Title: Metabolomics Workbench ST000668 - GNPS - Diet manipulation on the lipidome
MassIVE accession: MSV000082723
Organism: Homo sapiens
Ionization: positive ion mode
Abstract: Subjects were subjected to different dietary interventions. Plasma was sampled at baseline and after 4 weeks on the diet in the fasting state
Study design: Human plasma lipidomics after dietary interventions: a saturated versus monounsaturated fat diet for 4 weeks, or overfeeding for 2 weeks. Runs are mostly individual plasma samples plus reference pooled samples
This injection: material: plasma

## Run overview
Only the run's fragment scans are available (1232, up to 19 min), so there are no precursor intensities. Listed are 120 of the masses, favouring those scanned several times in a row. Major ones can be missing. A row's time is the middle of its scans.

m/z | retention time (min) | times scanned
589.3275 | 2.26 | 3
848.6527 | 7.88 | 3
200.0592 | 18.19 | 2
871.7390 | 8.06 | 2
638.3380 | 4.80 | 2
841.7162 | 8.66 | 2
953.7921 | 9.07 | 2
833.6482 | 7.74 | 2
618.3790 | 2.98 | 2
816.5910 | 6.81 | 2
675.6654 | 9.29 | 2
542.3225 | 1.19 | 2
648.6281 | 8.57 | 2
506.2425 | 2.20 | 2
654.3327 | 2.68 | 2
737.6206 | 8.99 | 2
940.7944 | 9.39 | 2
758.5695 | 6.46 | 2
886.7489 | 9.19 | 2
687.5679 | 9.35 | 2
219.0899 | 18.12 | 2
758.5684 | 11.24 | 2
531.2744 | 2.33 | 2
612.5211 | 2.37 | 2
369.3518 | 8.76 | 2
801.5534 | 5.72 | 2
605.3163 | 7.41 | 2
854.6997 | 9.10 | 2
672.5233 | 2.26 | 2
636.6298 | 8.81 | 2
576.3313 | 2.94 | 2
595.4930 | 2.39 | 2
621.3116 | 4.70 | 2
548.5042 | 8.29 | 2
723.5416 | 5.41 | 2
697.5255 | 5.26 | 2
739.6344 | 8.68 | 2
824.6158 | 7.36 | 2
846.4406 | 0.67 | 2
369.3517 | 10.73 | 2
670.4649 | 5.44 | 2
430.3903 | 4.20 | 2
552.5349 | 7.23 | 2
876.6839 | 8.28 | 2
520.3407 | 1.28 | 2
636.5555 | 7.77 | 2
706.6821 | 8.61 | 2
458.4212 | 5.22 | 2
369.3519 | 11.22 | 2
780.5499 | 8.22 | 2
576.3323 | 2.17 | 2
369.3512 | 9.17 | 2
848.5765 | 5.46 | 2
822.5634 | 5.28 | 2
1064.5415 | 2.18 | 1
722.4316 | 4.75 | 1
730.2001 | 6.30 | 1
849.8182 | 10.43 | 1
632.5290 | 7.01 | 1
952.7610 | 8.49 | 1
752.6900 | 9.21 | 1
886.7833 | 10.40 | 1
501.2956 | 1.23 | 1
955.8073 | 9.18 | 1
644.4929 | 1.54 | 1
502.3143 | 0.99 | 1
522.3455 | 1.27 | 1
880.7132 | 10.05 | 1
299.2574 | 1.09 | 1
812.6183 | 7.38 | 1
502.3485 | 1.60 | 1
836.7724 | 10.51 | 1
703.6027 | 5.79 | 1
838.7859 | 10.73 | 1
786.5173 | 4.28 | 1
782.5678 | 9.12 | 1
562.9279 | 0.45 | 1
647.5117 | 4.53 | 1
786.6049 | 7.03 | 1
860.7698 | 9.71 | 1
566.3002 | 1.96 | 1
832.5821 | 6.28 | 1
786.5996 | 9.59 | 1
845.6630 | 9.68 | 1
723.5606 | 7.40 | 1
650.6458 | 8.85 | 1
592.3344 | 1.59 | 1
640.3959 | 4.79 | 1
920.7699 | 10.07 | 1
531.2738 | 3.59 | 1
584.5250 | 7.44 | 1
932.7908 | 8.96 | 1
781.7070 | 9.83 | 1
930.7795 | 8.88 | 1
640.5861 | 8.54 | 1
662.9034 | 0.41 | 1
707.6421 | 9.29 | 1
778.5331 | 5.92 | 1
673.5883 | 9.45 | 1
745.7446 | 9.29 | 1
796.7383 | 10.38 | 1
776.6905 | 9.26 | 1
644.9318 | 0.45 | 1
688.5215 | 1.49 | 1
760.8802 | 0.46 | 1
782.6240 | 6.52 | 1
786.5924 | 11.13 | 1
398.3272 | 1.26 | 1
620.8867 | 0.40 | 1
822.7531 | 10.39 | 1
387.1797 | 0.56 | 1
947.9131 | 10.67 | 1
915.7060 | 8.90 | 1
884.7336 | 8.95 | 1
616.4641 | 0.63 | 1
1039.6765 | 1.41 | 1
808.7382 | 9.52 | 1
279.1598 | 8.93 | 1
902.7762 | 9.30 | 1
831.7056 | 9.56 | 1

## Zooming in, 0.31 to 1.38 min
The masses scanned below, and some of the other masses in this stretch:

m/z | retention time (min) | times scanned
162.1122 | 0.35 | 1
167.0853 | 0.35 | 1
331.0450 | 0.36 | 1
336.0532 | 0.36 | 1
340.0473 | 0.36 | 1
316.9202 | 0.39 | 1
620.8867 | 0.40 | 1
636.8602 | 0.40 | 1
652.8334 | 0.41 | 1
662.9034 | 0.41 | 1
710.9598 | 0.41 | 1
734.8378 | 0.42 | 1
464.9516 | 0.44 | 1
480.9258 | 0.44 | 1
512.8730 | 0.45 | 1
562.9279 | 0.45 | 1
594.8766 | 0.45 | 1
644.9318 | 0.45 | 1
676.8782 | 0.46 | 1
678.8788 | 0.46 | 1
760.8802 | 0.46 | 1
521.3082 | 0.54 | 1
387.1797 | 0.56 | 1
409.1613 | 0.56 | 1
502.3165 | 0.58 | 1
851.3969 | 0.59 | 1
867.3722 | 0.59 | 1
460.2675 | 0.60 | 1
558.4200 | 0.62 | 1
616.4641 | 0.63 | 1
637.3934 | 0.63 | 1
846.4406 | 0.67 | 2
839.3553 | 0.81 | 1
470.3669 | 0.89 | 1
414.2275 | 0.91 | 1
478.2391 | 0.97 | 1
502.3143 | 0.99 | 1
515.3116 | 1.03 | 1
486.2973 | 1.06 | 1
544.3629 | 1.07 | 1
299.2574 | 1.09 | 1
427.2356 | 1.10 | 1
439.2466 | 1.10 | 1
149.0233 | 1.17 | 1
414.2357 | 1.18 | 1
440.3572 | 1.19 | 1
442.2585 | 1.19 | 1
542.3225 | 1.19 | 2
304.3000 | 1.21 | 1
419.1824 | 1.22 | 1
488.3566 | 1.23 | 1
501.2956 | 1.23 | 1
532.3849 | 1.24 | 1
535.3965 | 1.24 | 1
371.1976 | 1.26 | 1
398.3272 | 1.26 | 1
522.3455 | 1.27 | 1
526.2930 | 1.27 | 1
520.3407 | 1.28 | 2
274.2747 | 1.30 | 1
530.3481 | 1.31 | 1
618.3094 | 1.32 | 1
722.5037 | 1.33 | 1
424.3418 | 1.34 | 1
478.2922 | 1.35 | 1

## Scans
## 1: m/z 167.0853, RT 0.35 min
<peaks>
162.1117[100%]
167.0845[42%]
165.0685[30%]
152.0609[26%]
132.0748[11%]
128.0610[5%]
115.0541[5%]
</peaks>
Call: Ion formula C13H11+; adduct and structure open. Much of the strong signal is not assigned to this ion.

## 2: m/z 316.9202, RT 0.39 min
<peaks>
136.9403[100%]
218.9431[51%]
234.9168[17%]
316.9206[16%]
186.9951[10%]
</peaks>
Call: Reads as salt cluster ion (C4H9O8PNaK2+). Estimated probability 0.97.

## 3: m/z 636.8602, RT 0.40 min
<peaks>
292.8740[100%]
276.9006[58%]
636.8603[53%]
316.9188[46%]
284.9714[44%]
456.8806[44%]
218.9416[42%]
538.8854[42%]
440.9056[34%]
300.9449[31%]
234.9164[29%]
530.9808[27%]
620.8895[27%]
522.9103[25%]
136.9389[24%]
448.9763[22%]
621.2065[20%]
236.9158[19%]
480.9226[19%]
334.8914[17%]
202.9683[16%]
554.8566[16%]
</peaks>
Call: Likely inorganic or metal-containing ion. Estimated probability 0.80.

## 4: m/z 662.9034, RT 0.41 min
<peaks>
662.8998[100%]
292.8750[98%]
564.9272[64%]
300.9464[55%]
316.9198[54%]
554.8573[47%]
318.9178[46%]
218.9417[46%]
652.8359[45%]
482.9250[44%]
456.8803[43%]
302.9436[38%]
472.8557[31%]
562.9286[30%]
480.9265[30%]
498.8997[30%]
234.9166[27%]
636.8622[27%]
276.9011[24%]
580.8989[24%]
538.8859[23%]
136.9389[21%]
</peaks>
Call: Likely inorganic or metal-containing ion. Estimated probability 0.80.

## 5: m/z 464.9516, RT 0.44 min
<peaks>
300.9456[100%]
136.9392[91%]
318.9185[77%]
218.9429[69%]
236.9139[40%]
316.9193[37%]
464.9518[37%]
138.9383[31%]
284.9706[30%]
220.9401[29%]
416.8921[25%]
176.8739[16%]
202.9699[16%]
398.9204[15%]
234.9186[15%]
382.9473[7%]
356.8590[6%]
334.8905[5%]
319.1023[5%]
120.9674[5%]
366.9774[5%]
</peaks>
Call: Likely inorganic or metal-containing ion. Estimated probability 0.80.

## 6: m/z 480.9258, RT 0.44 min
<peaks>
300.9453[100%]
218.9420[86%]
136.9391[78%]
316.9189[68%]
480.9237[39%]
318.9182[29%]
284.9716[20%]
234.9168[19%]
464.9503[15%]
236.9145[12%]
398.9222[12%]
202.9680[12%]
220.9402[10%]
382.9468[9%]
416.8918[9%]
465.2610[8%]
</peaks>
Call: Likely inorganic or metal-containing ion. Estimated probability 0.80.

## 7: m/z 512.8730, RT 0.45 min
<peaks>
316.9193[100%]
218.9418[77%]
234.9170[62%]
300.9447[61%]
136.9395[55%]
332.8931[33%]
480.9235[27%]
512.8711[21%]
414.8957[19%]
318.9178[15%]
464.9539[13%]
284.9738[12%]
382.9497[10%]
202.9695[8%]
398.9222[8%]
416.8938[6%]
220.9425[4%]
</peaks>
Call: Likely inorganic or metal-containing ion. Estimated probability 0.80.

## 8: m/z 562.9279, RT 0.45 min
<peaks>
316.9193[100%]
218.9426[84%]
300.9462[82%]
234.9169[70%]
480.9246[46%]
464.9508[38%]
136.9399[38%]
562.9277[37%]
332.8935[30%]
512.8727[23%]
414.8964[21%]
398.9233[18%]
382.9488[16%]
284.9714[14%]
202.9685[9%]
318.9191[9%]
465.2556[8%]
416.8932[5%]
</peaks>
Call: Likely inorganic or metal-containing ion. Estimated probability 0.80.

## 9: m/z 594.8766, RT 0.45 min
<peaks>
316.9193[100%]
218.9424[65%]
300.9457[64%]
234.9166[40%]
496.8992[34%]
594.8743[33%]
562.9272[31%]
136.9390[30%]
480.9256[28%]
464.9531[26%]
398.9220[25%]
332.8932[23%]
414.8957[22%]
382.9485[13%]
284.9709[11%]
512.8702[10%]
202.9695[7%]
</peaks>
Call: Likely inorganic or metal-containing ion. Estimated probability 0.80.

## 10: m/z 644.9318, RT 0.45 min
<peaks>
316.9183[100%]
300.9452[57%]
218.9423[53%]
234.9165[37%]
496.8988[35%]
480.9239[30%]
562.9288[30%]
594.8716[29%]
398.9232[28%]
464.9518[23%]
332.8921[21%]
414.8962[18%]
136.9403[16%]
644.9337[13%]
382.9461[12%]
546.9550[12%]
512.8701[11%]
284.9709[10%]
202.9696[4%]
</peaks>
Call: Likely inorganic or metal-containing ion. Estimated probability 0.80.

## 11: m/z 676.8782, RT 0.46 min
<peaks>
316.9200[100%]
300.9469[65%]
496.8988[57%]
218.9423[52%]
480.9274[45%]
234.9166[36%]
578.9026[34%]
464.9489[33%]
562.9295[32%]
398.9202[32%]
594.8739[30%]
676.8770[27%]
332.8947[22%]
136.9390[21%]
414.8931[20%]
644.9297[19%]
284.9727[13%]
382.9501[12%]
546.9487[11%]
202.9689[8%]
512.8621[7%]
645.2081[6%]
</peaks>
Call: Likely inorganic or metal-containing ion. Estimated probability 0.80.

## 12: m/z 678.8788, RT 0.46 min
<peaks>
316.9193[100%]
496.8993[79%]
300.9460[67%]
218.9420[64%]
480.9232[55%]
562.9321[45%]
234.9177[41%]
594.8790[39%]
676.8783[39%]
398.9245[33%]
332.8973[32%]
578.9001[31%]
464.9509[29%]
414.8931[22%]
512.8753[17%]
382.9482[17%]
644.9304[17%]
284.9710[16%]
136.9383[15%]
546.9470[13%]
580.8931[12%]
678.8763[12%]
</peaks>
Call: Likely inorganic or metal-containing ion. Estimated probability 0.80.

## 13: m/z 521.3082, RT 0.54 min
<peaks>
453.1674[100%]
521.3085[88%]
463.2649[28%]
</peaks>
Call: Ion formula probably C24H50KO9+. This ion alone may not settle the call.

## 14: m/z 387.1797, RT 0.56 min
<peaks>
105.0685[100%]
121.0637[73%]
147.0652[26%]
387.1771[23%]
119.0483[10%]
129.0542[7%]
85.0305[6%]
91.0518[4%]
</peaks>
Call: [M+H]+ of C22H26O6; best candidate, uncertain: Cc1ccc(C2OC3COC(c4ccc(C)cc4)OC3C(C(O)CO)O2)cc1. Estimated probability 0.59.
Fragment ions: 105.0685 C8H9+ | 119.0483 C8H7O+ | 121.0637 C8H9O+ | 129.0542 C6H9O3+ | 147.0652 C6H11O4+ | 387.1771 precursor
Candidates for C22H26O6 [M+H]+, with the chance of each: 59% Cc1ccc(C2OC3COC(c4ccc(C)cc4)OC3C(C(O)CO)O2)cc1 | 5% Cc1ccc(COC2OC3COC(c4ccc(C)cc4)OC3C(O)C2O)cc1 | 36% none of these

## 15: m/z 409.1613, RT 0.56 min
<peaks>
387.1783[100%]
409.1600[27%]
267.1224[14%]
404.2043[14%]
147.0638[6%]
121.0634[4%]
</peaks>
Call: Comes out with scan 14, and the two masses fit one molecule, C22H26O6, as [M+H]+ there and [M+Na]+ here. So this ion is probably C22H26NaO6+.

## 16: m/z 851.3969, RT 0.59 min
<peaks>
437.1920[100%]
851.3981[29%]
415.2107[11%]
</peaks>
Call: Ion formula probably C48H60NaO12+. This scan alone may not settle the call. Estimated probability 0.77.

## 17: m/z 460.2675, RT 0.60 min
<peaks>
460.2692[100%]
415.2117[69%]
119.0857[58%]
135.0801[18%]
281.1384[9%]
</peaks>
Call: Ion formula probably C26H38NO6+. Estimated probability 0.59.
Fragment ions: 119.0857 C9H11+ | 135.0801 C9H11O+ | 281.1384 C15H21O5+ | 415.2117 C24H31O6+ (C2H7N lost) | 460.2692 precursor

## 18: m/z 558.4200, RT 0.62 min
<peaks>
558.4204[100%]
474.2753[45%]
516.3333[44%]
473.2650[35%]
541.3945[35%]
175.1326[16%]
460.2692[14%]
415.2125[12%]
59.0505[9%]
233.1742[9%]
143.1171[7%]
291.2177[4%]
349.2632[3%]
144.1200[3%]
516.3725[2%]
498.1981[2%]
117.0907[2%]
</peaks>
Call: Ion formula probably C27H60NO10+. This scan alone may not settle the call.

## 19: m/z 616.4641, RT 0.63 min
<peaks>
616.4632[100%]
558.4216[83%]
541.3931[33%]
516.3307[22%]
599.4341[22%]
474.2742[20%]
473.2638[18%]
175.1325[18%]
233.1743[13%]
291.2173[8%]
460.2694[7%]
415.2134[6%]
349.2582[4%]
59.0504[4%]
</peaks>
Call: Ion formula probably C30H66NO11+.

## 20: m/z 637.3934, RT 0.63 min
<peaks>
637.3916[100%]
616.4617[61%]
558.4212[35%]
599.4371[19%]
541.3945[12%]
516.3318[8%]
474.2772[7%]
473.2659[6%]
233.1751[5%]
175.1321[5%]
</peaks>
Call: Ion formula probably C30H62KO11+. This ion alone may not settle the call. Much of the strong signal is not assigned to this ion.

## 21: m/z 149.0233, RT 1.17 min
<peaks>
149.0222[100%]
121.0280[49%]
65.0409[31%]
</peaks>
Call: Ion formula C8H5O3+; adduct and structure open. Estimated probability 1.00.
Fragment ions: 121.0280 C7H5O2+ (CO lost) | 149.0222 precursor

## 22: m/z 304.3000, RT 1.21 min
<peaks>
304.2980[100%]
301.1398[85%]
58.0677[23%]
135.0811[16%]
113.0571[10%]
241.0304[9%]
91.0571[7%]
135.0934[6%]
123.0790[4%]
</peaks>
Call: Ion formula probably C21H38N+. Much of the strong signal is not assigned to this ion.

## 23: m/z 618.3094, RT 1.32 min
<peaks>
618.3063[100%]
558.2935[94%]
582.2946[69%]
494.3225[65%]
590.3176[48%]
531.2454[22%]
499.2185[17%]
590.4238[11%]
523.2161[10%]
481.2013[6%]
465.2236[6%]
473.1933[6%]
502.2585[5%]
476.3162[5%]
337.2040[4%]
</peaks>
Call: Candidate ion formulas, none certain: C29H48NO13+ 0.12.

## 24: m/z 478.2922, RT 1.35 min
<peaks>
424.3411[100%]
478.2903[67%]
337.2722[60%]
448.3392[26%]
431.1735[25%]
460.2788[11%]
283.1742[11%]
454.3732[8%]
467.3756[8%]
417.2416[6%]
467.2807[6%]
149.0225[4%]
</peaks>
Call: [M+H]+ of LPE 18:2, C23H44NO7P (rule-based lipid annotation). Double-bond position and branching are not determined.
Fragment ions: 149.0225 C8H5O3+ | 337.2722 C21H37O3+ | 417.2416 C21H38O6P+ (C2H7NO lost) | 460.2788 C23H43NO6P+ (H2O lost) | 478.2903 precursor

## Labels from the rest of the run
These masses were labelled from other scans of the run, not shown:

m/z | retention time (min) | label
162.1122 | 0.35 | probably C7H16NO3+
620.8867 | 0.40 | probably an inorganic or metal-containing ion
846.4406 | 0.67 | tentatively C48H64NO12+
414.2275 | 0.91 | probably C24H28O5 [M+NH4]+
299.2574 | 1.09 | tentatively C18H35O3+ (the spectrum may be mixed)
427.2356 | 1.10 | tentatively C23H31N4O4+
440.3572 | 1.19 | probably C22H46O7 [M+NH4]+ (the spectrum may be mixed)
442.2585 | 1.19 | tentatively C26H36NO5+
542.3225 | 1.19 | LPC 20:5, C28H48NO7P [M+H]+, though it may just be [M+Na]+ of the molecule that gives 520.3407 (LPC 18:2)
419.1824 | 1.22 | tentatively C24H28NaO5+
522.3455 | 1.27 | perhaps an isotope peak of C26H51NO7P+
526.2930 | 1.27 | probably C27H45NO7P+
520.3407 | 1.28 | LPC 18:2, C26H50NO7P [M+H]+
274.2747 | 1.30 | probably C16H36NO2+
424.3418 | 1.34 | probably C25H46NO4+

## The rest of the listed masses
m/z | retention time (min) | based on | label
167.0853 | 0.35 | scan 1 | probably C13H11+ (the spectrum may be mixed)
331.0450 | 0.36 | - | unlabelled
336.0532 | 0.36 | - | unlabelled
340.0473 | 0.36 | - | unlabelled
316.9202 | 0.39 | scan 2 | probably a salt cluster ion
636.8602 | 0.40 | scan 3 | probably an inorganic or metal-containing ion
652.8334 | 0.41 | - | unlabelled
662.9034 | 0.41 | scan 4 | probably an inorganic or metal-containing ion
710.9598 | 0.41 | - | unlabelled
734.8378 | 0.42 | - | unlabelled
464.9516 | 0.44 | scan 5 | probably an inorganic or metal-containing ion
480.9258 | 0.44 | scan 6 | probably an inorganic or metal-containing ion
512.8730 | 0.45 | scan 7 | probably an inorganic or metal-containing ion
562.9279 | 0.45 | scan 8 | probably an inorganic or metal-containing ion
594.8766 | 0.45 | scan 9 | probably an inorganic or metal-containing ion
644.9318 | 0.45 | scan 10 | probably an inorganic or metal-containing ion
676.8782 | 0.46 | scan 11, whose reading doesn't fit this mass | unlabelled
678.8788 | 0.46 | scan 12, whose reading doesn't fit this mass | unlabelled
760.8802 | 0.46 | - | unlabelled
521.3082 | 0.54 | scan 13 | tentatively C24H50KO9+
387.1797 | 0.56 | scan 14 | tentatively Cc1ccc(C2OC3COC(c4ccc(C)cc4)OC3C(C(O)CO)O2)cc1, C22H26O6 [M+H]+
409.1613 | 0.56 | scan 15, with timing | probably [M+Na]+ of the molecule that gives 387.1797 (C22H26O6)
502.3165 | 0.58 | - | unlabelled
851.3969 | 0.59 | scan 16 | tentatively C48H60NaO12+
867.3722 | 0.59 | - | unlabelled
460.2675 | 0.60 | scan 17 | tentatively C26H38NO6+
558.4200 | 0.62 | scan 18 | tentatively C27H60NO10+
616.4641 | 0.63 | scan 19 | tentatively C30H66NO11+
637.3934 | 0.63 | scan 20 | tentatively C30H62KO11+ (the spectrum may be mixed)
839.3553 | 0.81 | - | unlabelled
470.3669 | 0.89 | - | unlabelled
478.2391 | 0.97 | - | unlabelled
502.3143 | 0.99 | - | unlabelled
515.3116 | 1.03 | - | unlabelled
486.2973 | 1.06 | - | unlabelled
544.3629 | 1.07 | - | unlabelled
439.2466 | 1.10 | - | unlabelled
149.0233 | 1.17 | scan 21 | C8H5O3+
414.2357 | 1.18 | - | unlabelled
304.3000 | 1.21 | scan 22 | tentatively C21H38N+ (the spectrum may be mixed)
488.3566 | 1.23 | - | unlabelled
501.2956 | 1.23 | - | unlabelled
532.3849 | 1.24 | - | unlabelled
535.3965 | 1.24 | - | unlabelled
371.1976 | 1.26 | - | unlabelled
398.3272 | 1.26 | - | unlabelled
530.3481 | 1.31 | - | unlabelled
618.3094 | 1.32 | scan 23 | unlabelled
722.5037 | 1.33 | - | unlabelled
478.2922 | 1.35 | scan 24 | LPE 18:2, C23H44NO7P [M+H]+

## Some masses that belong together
- At 0.56 min, 2 masses probably come from one molecule, tentatively Cc1ccc(C2OC3COC(c4ccc(C)cc4)OC3C(C(O)CO)O2)cc1 (C22H26O6): 387.1797 [M+H]+ and 409.1613 [M+Na]+.